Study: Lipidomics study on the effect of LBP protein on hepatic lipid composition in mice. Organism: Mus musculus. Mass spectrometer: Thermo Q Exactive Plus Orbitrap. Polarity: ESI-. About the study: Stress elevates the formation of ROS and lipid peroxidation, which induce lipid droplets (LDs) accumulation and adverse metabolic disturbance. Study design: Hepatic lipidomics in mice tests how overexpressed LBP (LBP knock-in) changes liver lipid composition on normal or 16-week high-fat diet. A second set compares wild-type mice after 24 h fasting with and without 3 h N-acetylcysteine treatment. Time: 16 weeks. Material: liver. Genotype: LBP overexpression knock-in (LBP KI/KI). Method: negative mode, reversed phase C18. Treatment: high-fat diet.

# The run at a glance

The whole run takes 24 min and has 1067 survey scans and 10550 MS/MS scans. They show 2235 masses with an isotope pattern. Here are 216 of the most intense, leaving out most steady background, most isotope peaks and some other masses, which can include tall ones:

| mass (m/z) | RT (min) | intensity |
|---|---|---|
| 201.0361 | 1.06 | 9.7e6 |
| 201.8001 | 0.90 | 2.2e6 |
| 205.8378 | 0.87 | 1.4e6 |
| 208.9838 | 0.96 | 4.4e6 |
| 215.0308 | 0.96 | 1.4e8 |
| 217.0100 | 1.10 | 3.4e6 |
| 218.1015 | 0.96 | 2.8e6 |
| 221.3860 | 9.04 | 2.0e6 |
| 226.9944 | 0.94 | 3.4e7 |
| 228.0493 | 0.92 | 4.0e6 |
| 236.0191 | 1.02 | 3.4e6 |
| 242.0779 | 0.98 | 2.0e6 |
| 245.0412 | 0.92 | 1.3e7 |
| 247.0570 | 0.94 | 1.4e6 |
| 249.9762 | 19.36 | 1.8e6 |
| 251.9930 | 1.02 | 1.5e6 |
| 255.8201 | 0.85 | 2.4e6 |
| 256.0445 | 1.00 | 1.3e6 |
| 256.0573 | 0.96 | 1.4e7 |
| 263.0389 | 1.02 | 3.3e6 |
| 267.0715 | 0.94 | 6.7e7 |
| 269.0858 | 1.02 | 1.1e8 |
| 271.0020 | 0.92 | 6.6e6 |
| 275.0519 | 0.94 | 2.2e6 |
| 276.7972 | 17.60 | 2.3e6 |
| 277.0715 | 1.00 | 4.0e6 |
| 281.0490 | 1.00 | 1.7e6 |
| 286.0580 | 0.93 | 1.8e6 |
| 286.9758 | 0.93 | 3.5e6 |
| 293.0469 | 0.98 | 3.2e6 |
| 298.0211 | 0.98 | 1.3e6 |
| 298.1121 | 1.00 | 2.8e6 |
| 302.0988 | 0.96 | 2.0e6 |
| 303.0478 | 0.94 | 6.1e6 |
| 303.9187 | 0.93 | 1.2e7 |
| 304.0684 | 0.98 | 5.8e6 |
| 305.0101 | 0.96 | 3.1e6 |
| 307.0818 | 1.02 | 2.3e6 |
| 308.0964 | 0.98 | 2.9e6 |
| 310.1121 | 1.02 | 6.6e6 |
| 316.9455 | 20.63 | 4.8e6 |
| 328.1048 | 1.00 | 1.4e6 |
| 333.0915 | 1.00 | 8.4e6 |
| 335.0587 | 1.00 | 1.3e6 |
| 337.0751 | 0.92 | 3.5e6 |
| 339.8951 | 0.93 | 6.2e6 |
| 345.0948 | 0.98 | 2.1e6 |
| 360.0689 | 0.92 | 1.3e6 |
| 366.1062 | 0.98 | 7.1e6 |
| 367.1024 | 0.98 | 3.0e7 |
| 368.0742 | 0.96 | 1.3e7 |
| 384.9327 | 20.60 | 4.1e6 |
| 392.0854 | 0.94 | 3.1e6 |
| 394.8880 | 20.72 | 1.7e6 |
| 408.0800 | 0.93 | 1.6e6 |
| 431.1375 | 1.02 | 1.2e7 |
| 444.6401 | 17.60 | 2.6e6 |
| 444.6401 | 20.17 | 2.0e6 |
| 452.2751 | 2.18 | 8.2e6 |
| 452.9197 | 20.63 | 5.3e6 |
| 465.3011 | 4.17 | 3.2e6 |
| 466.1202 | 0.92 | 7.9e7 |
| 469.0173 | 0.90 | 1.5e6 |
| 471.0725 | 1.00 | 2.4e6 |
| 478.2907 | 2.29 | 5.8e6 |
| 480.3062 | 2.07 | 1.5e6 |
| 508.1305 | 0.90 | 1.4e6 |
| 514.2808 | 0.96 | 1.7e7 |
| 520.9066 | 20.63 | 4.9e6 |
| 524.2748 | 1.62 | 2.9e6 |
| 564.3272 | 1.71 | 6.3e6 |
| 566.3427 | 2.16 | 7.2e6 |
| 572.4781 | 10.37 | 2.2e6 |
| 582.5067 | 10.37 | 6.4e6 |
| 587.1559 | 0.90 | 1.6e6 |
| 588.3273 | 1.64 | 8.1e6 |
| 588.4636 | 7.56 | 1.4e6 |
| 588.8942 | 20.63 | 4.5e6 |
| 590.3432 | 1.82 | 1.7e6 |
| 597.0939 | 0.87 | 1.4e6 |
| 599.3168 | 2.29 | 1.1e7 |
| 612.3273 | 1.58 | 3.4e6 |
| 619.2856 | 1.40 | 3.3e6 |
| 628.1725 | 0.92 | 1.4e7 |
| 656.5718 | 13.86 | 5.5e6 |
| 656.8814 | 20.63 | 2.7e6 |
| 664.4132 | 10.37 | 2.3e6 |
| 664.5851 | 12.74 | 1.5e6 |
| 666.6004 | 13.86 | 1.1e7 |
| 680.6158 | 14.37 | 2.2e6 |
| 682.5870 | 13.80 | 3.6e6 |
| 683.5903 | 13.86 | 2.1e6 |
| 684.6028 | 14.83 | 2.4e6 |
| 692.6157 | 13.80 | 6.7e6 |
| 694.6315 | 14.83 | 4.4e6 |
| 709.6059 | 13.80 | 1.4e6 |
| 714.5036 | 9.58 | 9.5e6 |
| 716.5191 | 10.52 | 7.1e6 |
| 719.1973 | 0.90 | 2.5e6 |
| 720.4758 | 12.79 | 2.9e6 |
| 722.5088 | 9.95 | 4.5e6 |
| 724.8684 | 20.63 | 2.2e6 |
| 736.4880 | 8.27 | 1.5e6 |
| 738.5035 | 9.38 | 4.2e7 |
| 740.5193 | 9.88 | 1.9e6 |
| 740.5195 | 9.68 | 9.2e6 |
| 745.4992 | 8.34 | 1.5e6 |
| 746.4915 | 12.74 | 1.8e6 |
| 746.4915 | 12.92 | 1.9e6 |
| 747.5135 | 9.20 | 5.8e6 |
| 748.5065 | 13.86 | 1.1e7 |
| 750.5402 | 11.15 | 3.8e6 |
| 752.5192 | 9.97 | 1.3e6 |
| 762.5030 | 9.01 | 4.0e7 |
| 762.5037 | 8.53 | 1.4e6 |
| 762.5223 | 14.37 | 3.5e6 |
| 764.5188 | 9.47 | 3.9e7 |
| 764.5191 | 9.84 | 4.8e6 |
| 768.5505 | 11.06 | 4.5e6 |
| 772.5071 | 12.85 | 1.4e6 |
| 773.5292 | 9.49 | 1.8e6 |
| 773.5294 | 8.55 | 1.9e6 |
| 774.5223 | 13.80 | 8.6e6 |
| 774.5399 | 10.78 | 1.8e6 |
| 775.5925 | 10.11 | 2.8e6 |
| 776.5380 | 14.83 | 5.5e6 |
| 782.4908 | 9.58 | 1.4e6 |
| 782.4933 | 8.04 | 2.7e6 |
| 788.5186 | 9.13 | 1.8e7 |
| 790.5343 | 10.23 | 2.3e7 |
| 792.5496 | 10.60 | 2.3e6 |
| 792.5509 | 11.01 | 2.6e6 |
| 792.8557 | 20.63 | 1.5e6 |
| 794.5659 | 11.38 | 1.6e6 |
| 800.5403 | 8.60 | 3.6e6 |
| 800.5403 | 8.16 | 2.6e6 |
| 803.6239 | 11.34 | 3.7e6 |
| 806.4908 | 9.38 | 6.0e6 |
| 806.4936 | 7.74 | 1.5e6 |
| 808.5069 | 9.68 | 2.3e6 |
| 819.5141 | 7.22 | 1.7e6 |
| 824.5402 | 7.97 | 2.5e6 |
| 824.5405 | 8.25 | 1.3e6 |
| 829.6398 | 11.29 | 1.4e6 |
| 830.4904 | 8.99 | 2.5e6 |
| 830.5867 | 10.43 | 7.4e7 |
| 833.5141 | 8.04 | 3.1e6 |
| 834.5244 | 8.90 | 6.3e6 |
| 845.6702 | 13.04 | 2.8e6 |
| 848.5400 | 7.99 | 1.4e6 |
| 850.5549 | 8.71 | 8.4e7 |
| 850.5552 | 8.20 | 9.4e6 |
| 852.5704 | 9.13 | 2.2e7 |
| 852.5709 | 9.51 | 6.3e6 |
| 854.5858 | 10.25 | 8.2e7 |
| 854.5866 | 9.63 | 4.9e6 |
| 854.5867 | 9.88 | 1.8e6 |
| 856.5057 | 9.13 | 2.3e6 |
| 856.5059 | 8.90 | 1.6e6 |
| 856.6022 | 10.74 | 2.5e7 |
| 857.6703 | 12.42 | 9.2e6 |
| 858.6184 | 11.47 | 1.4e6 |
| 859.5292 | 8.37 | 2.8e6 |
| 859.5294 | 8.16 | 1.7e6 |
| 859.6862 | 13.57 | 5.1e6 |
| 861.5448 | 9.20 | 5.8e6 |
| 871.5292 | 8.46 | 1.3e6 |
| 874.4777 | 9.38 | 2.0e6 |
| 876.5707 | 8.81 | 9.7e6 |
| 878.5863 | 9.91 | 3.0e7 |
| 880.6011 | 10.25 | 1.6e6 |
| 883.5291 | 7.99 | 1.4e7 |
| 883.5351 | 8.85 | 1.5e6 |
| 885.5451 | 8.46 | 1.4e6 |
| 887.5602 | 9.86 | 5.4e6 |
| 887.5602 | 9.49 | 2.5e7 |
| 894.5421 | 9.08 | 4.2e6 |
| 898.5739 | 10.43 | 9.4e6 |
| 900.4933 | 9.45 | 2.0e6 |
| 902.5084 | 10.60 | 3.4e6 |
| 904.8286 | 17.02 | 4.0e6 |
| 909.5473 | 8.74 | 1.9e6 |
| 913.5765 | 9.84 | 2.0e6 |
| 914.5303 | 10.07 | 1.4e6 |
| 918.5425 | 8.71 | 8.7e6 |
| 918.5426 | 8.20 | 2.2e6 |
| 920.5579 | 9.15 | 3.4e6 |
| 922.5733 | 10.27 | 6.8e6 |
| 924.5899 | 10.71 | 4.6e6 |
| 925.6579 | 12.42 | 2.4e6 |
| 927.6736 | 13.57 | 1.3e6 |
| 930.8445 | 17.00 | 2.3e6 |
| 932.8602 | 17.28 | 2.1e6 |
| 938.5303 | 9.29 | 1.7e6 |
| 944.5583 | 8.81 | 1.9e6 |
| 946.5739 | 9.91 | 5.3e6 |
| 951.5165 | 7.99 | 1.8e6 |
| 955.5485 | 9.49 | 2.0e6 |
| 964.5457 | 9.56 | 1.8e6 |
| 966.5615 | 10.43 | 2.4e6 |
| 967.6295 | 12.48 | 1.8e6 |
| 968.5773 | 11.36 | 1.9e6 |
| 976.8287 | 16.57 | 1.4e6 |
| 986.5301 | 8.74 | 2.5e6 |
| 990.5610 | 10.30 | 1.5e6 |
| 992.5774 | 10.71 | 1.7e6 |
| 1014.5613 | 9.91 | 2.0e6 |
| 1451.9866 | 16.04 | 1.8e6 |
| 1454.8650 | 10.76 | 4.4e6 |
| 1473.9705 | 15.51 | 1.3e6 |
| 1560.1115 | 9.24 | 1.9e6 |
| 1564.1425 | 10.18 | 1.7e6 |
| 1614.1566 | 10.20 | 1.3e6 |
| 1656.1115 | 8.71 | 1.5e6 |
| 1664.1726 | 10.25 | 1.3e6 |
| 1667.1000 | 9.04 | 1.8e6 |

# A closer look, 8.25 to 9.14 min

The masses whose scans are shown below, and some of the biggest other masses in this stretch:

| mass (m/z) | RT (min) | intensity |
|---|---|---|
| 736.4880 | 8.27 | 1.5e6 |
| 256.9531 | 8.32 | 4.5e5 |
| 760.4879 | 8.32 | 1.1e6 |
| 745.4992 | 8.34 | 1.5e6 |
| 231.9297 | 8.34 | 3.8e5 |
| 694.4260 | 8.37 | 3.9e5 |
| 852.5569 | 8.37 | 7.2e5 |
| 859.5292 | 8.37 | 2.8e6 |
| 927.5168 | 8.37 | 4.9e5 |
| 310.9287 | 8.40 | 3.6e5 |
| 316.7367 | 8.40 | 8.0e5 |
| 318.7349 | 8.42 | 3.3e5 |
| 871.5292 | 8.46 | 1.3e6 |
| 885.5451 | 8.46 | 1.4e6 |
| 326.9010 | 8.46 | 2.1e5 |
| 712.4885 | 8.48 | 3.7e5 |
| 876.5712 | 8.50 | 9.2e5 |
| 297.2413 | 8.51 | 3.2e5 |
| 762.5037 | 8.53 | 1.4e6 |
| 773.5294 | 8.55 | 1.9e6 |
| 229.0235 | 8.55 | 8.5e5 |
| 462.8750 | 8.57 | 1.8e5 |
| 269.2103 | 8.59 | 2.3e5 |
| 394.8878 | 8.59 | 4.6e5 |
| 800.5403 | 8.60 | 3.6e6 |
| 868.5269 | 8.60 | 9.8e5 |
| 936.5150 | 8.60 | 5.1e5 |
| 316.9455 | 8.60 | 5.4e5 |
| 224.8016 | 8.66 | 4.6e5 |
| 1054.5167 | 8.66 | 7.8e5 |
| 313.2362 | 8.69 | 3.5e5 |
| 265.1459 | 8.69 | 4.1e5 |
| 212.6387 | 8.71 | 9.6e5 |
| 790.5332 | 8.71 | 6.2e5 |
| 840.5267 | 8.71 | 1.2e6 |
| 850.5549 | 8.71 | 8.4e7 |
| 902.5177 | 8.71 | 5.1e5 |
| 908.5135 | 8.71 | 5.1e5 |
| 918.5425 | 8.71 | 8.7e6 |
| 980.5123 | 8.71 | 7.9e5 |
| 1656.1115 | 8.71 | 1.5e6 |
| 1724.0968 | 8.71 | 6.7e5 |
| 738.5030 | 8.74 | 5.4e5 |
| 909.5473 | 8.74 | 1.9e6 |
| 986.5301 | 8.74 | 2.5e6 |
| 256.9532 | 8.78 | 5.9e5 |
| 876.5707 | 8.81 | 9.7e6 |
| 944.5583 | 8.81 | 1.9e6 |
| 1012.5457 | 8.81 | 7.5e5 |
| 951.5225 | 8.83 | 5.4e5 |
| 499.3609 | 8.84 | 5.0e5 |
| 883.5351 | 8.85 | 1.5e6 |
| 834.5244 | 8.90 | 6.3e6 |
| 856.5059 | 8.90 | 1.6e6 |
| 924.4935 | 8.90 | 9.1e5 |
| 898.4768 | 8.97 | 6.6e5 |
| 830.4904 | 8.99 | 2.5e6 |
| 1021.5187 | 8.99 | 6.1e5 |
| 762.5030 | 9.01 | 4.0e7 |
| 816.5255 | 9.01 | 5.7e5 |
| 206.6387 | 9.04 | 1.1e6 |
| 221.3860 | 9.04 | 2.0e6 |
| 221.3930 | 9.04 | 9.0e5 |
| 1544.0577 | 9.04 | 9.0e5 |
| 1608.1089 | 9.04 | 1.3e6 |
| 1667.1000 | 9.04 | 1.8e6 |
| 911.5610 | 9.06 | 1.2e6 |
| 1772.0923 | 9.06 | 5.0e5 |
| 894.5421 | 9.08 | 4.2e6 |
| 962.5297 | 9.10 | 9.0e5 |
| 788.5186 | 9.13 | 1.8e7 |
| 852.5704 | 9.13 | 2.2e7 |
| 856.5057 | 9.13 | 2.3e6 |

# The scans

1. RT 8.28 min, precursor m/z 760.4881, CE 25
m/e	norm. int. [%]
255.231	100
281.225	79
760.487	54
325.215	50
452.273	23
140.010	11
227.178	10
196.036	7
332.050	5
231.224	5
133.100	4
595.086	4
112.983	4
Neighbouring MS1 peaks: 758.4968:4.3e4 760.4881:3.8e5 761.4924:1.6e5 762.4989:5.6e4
Ion formula C43H71NO8P-; adduct and structure open. Class: Glycerophospholipids.
Annotated peaks:
- 140.010 = C2H7NO4P-
- 227.178 = C17H23-
- 255.231 = C16H31O2-
- 281.225 = C21H29-
- 325.215 = C22H29O2-
- 760.487 = C43H71NO8P- (precursor)

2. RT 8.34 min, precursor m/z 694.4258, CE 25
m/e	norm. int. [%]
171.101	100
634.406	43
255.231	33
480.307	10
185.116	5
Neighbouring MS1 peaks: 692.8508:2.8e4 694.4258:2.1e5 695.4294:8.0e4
Lipid PC 25:1;O (C33H64NO9P, [M+HCOO]-); chains and positions are not fixed.
Annotated peaks:
- 171.101 = C9H15O3-
- 185.116 = C10H17O3-
- 255.231 = C16H31O2-
- 480.307 = C23H47NO7P-
- 634.406 = C32H61NO9P- (loss of C2H4O2)

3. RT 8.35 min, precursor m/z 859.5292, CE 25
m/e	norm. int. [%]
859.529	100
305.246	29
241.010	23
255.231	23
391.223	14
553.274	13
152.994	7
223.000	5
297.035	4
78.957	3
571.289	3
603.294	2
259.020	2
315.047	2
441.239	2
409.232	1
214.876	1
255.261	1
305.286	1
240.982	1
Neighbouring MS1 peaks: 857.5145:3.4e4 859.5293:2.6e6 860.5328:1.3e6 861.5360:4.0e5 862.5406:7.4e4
PI 16:0_20:3, C45H81O13P, [M-H]-; phosphatidylinositol by its class-specific fragments.
Annotated peaks:
- 152.994 = C3H6O5P-
- 223.000 = C6H8O7P-
- 241.010 = C6H10O8P-
- 255.231 = C16H31O2-
- 259.020 = C6H12O9P-
- 297.035 = C9H14O9P-
- 305.246 = C20H33O2-
- 315.047 = C9H16O10P-
- 391.223 = C19H36O6P-
- 409.232 = C19H38O7P-
- 553.274 = C25H46O11P-
- 859.529 = C45H80O13P- (precursor)

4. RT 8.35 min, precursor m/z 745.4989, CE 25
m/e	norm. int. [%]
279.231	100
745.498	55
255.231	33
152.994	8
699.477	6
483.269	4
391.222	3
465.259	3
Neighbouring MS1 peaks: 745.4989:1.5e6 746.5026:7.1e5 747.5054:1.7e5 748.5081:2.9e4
Fragments are those of a phosphatidylglycerol (or its isomer BMP). Mass fits PG 16:0_18:2, C40H75O10P, as [M-H]-.
Annotated peaks:
- 152.994 = C3H6O5P-
- 255.231 = C16H31O2-
- 279.231 = C18H31O2-
- 745.498 = C40H74O10P- (precursor)

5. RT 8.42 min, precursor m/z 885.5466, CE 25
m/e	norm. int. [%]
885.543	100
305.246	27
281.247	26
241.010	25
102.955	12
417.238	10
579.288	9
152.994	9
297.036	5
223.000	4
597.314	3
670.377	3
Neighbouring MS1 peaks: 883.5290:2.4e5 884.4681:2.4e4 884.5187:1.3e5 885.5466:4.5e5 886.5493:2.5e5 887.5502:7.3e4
Lipid: PI 18:1_20:3 (C47H83O13P, [M-H]-).
Annotated peaks:
- 152.994 = C3H6O5P-
- 223.000 = C6H8O7P-
- 241.010 = C6H10O8P-
- 281.247 = C18H33O2-
- 297.036 = C9H14O9P-
- 305.246 = C20H33O2-
- 417.238 = C21H38O6P-
- 579.288 = C27H48O11P-
- 597.314 = C31H50O9P-
- 885.543 = C47H82O13P- (precursor)

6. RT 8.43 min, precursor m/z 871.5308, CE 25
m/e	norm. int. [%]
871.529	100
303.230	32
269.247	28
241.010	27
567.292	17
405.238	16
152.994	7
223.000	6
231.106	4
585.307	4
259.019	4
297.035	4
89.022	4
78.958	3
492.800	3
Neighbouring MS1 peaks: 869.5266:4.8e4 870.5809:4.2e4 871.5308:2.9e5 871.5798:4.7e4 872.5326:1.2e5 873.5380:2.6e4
PI 17:0_20:4, C46H81O13P, [M-H]-; phosphatidylinositol by its class-specific fragments.
Annotated peaks:
- 78.958 = O3P-
- 152.994 = C3H6O5P-
- 223.000 = C6H8O7P-
- 241.010 = C6H10O8P-
- 259.019 = C6H12O9P-
- 269.247 = C17H33O2-
- 297.035 = C9H14O9P-
- 303.230 = C20H31O2-
- 405.238 = C20H38O6P-
- 871.529 = C46H80O13P- (precursor)

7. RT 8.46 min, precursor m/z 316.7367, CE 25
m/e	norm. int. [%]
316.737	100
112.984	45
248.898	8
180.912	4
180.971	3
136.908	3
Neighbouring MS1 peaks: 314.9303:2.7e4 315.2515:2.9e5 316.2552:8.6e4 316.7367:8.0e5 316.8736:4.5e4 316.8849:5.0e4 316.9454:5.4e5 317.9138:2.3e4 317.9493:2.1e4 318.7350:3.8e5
Reads as inorganic or metal-containing ion.

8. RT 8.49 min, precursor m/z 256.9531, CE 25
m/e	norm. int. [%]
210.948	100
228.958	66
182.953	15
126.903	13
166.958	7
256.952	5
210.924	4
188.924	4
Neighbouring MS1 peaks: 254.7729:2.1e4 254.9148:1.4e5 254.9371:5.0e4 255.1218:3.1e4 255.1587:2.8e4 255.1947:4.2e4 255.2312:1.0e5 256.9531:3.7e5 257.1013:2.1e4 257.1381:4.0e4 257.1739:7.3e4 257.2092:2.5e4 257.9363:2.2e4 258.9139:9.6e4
Reads as inorganic or metal-containing ion.

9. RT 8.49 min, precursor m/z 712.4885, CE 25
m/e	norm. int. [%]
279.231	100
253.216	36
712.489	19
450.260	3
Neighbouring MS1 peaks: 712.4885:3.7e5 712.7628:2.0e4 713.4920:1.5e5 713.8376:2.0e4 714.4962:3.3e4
Lipid: PE 16:1_18:2 (C39H72NO8P, [M-H]-).
Annotated peaks:
- 253.216 = C16H29O2-
- 279.231 = C18H31O2-
- 712.489 = C39H71NO8P- (precursor)

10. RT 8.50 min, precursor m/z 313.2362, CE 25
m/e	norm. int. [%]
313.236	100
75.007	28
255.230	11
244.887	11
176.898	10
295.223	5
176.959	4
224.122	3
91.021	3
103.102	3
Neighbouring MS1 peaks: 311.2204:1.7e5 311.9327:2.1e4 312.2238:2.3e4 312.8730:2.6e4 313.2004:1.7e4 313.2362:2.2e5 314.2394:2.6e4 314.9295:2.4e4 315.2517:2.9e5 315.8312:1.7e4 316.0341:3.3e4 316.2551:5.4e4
Ion formula probably C18H33O4-.

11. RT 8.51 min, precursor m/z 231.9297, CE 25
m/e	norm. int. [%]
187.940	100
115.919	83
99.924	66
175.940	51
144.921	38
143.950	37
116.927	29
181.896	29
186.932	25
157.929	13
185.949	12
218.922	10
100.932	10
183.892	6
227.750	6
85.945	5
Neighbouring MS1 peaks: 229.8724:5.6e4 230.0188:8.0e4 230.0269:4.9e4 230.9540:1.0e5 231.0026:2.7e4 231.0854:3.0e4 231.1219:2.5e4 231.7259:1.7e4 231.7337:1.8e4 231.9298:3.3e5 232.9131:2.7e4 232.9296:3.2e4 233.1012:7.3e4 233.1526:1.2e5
Reads as inorganic or metal-containing ion.

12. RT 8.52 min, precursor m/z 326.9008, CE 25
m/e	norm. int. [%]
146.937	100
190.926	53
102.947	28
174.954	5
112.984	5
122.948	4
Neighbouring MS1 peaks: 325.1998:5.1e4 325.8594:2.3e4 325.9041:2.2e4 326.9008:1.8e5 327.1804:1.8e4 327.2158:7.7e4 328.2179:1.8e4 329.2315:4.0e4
Reads as inorganic or metal-containing ion.

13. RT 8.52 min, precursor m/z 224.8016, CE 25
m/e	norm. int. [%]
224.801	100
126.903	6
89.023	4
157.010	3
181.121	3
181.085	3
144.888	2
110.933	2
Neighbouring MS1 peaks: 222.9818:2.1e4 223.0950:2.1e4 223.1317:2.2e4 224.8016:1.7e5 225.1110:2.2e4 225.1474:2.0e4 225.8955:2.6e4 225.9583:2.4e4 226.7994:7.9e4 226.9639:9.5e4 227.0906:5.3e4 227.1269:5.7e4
Reads as inorganic or metal-containing ion. A better scan would help confirm this.

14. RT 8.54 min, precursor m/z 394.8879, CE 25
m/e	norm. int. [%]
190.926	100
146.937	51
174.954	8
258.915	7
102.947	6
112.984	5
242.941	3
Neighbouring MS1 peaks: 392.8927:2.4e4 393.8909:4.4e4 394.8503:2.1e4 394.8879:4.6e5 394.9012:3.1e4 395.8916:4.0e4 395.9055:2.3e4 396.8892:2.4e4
Reads as inorganic or metal-containing ion.

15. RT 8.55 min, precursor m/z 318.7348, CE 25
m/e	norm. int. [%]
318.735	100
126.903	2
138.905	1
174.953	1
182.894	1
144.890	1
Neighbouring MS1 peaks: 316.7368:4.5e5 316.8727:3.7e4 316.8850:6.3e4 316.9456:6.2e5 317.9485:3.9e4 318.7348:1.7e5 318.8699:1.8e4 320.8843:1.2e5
Reads as inorganic or metal-containing ion.

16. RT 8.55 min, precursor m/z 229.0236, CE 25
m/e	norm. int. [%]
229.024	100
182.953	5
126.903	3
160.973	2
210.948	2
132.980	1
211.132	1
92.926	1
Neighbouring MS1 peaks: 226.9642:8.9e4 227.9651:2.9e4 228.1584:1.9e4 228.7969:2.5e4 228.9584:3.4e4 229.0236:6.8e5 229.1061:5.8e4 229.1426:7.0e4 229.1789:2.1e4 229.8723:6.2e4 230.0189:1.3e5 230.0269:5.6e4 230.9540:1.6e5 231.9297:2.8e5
Reads as inorganic or metal-containing ion.

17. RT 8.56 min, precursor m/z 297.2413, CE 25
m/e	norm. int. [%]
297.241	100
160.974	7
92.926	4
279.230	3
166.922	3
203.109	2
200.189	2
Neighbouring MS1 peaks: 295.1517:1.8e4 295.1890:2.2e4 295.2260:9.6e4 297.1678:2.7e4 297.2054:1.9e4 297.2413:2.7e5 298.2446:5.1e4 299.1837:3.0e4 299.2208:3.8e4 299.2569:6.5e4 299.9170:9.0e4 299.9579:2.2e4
Ion formula probably C18H33O3-.

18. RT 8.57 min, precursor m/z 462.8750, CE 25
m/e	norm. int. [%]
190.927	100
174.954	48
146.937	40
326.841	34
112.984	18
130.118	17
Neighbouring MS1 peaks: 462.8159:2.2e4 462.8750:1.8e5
Reads as inorganic or metal-containing ion.

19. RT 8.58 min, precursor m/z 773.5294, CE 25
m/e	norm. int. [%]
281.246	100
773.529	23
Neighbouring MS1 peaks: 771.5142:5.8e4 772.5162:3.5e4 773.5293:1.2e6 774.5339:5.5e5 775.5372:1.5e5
Ion C42H78O10P-, likely [M-H]- of C42H79O10P; structure open.
Annotated peaks:
- 281.246 = C18H33O2-
- 773.529 = C42H78O10P- (precursor)

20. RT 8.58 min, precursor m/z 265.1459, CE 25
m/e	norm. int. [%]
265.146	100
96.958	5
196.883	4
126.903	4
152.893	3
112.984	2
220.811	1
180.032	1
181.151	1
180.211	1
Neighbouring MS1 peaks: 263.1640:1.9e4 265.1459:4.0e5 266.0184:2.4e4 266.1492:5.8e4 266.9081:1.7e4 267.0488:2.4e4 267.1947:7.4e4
Reads as inorganic or metal-containing ion.

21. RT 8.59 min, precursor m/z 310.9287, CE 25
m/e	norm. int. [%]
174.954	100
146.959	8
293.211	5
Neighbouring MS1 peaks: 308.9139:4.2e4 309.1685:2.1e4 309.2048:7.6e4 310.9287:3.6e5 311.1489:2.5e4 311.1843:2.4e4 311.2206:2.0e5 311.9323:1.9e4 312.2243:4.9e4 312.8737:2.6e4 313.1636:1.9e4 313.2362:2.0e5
Reads as inorganic or metal-containing ion.

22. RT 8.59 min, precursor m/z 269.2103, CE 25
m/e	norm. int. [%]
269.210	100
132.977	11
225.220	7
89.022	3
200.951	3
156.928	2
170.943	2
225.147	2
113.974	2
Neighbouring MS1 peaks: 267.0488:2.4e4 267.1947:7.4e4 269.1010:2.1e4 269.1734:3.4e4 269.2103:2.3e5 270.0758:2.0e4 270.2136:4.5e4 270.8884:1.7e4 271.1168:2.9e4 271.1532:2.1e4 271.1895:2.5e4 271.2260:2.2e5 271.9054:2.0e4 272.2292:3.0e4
Ion formula probably C16H29O3-. A better scan would help confirm this.

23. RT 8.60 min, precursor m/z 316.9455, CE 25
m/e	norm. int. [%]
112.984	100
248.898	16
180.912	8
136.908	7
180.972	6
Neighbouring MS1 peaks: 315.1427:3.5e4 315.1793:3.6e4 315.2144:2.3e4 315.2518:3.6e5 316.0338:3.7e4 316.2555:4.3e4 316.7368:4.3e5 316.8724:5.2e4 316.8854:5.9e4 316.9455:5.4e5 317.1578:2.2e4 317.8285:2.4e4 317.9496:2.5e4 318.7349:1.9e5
Reads as inorganic or metal-containing ion. The spectrum may be mixed.

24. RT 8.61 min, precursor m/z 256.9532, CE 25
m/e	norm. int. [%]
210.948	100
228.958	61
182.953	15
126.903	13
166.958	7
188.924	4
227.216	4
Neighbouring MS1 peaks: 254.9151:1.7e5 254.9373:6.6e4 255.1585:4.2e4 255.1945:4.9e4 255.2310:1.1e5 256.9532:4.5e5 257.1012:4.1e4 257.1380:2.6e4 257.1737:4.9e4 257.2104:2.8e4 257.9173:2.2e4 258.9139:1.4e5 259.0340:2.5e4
Reads as inorganic or metal-containing ion.

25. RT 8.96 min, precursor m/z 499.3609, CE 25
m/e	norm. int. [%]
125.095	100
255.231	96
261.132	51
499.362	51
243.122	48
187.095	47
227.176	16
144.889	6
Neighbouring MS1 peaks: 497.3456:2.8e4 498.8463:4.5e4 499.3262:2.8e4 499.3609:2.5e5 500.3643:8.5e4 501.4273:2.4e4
Ion formula C28H51O7-; adduct and structure open. Class: Glycerolipids.
Annotated peaks:
- 125.095 = C8H13O-
- 187.095 = C9H15O4-
- 243.122 = C12H19O5-
- 255.231 = C16H31O2-
- 261.132 = C12H21O6-
- 499.362 = C28H51O7- (precursor)

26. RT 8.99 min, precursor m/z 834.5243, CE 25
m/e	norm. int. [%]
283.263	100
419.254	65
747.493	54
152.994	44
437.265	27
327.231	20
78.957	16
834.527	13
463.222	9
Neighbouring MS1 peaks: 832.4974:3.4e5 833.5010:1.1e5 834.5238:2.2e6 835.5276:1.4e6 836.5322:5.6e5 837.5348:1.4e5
PS 18:0_22:6, C46H78NO10P, [M-H]-; phosphatidylserine by its class-specific fragments. Double-bond positions are not determined.
Annotated peaks:
- 152.994 = C3H6O5P-
- 283.263 = C18H35O2-
- 327.231 = C22H31O2-
- 419.254 = C21H40O6P-
- 437.265 = C21H42O7P-
- 463.222 = C25H36O6P-
- 747.493 = C43H72O8P- (loss of C3H5NO2)
- 834.527 = C46H77NO10P- (precursor)

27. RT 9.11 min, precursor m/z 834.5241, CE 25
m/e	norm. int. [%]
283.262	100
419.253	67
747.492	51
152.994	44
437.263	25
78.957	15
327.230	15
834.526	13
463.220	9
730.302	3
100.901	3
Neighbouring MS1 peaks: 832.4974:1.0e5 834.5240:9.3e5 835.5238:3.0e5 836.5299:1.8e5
The fragments point to phosphatidylserine: PS 18:0_22:6, C46H78NO10P, [M-H]-.
Annotated peaks:
- 152.994 = C3H6O5P-
- 283.262 = C18H35O2-
- 327.230 = C22H31O2-
- 419.253 = C21H40O6P-
- 437.263 = C21H42O7P-
- 747.492 = C43H72O8P- (loss of C3H5NO2)
- 834.526 = C46H77NO10P- (precursor)

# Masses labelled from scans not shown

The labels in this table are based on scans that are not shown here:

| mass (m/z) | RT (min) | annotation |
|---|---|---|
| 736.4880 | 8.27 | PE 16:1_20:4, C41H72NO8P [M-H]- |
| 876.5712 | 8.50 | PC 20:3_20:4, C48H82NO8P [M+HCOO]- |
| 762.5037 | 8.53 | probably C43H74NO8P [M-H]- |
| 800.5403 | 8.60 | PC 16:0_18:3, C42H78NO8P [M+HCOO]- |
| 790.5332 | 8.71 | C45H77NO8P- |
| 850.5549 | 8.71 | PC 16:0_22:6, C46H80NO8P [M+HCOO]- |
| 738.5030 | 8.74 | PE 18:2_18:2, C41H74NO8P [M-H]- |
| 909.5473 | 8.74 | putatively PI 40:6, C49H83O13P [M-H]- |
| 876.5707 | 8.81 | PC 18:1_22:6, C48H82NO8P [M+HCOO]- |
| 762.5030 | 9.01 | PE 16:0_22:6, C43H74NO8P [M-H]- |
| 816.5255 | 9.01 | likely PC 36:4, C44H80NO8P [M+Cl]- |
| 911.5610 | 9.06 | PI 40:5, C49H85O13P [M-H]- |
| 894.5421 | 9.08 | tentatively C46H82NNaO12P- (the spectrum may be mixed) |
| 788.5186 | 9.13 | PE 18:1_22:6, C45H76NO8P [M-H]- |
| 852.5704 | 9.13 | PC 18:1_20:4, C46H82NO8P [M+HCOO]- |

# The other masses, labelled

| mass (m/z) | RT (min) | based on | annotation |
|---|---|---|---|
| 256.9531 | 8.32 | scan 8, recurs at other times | probably an inorganic or metal-containing ion (perhaps background, or a peak's tail) |
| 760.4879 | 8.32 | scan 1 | C43H71NO8P- |
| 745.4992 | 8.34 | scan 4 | PG 16:0_18:2 or its isomer BMP, C40H75O10P [M-H]- |
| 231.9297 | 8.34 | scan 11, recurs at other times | probably an inorganic or metal-containing ion (perhaps background, or a peak's tail) |
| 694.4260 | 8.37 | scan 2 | PC 25:1;O, C33H64NO9P [M+HCOO]- |
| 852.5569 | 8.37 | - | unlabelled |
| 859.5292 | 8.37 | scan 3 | PI 16:0_20:3, C45H81O13P [M-H]- |
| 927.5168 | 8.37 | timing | probably [M-H+HCOONa]- of the molecule that gives 859.5292 (PI 16:0_20:3) |
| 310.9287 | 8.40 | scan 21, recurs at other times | probably an inorganic or metal-containing ion (perhaps background, or a peak's tail) |
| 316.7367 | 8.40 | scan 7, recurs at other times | probably an inorganic or metal-containing ion (perhaps background, or a peak's tail) |
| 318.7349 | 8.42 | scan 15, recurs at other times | probably an inorganic or metal-containing ion (perhaps background, or a peak's tail) |
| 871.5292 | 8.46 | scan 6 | PI 17:0_20:4, C46H81O13P [M-H]- |
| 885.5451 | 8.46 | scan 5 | PI 18:1_20:3, C47H83O13P [M-H]- |
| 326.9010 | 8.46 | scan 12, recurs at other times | probably an inorganic or metal-containing ion (perhaps background, or a peak's tail) |
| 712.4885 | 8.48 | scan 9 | PE 16:1_18:2, C39H72NO8P [M-H]- |
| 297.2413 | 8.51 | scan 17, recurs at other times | tentatively C18H33O3- (perhaps background, or a peak's tail) |
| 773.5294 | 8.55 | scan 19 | probably C42H79O10P [M-H]- |
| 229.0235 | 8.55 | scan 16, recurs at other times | probably an inorganic or metal-containing ion (perhaps background, or a peak's tail) |
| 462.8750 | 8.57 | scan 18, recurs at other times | probably an inorganic or metal-containing ion (perhaps background, or a peak's tail) |
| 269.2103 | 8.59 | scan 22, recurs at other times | tentatively C16H29O3- (perhaps background, or a peak's tail) |
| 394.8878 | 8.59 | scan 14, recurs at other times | probably an inorganic or metal-containing ion (perhaps background, or a peak's tail) |
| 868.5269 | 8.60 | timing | probably [M+HCOO+HCOONa]- of the molecule that gives 800.5403 (PC 16:0_18:3) |
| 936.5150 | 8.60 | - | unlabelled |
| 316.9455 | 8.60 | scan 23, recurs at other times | probably an inorganic or metal-containing ion (perhaps background, or a peak's tail) |
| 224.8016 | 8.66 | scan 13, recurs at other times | probably an inorganic or metal-containing ion (perhaps background, or a peak's tail) |
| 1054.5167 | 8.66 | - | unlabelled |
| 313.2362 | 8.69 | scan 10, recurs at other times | tentatively C18H33O4- (perhaps background, or a peak's tail) |
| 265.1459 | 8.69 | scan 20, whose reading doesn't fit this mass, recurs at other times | unlabelled (perhaps background, or a peak's tail) |
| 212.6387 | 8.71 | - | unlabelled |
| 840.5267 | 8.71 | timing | probably [M+Cl]- of the molecule that gives 850.5549 (PC 16:0_22:6) |
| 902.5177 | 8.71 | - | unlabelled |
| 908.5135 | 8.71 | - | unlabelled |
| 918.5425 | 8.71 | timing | probably [M+HCOO+HCOONa]- of the molecule that gives 850.5549 (PC 16:0_22:6) |
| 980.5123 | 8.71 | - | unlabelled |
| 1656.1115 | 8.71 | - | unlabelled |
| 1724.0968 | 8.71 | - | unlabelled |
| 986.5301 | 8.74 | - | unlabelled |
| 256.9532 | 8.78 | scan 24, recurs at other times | probably an inorganic or metal-containing ion (perhaps background, or a peak's tail) |
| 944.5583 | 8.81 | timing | probably [M+HCOO+HCOONa]- of the molecule that gives 876.5707 (PC 18:1_22:6) |
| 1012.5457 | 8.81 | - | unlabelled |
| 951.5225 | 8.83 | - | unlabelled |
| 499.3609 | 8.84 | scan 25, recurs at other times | C28H51O7- (perhaps background, or a peak's tail) |
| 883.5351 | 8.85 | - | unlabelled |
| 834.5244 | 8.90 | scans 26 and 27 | PS 18:0_22:6, C46H78NO10P [M-H]- |
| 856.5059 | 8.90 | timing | probably [M+Na-2H]- of the molecule that gives 834.5244 (PS 18:0_22:6) |
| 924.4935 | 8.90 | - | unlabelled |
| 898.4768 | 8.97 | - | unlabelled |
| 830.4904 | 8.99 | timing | probably [M-H+HCOONa]- of the molecule that gives 762.5030 (PE 16:0_22:6) |
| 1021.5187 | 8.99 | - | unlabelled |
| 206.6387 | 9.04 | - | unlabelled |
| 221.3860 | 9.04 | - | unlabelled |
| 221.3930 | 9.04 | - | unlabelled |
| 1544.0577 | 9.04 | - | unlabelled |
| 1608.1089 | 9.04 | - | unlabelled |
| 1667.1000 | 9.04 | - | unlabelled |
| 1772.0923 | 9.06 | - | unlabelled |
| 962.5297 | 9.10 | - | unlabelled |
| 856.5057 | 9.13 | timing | probably [M-H+HCOONa]- of the molecule that gives 788.5186 (PE 18:1_22:6) |

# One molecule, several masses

- At 8.37 min, 2 masses probably come from one molecule, PI 16:0_20:3 (C45H81O13P): 859.5292 [M-H]- and 927.5168 [M-H+HCOONa]-.
- At 8.60 min, 2 masses probably come from one molecule, PC 16:0_18:3 (C42H78NO8P): 800.5403 [M+HCOO]- and 868.5269 [M+HCOO+HCOONa]-.
- At 8.71 min, 3 masses probably come from one molecule, PC 16:0_22:6 (C46H80NO8P): 850.5549 [M+HCOO]-, 840.5267 [M+Cl]- and 918.5425 [M+HCOO+HCOONa]-.
- At 8.81 min, 2 masses probably come from one molecule, PC 18:1_22:6 (C48H82NO8P): 876.5707 [M+HCOO]- and 944.5583 [M+HCOO+HCOONa]-.
- At 8.90 min, 2 masses probably come from one molecule, PS 18:0_22:6 (C46H78NO10P): 834.5244 [M-H]- and 856.5059 [M+Na-2H]-.
- At 9.01 min, 2 masses probably come from one molecule, PE 16:0_22:6 (C43H74NO8P): 762.5030 [M-H]- and 830.4904 [M-H+HCOONa]-.
- At 9.13 min, 2 masses probably come from one molecule, PE 18:1_22:6 (C45H76NO8P): 788.5186 [M-H]- and 856.5057 [M-H+HCOONa]-.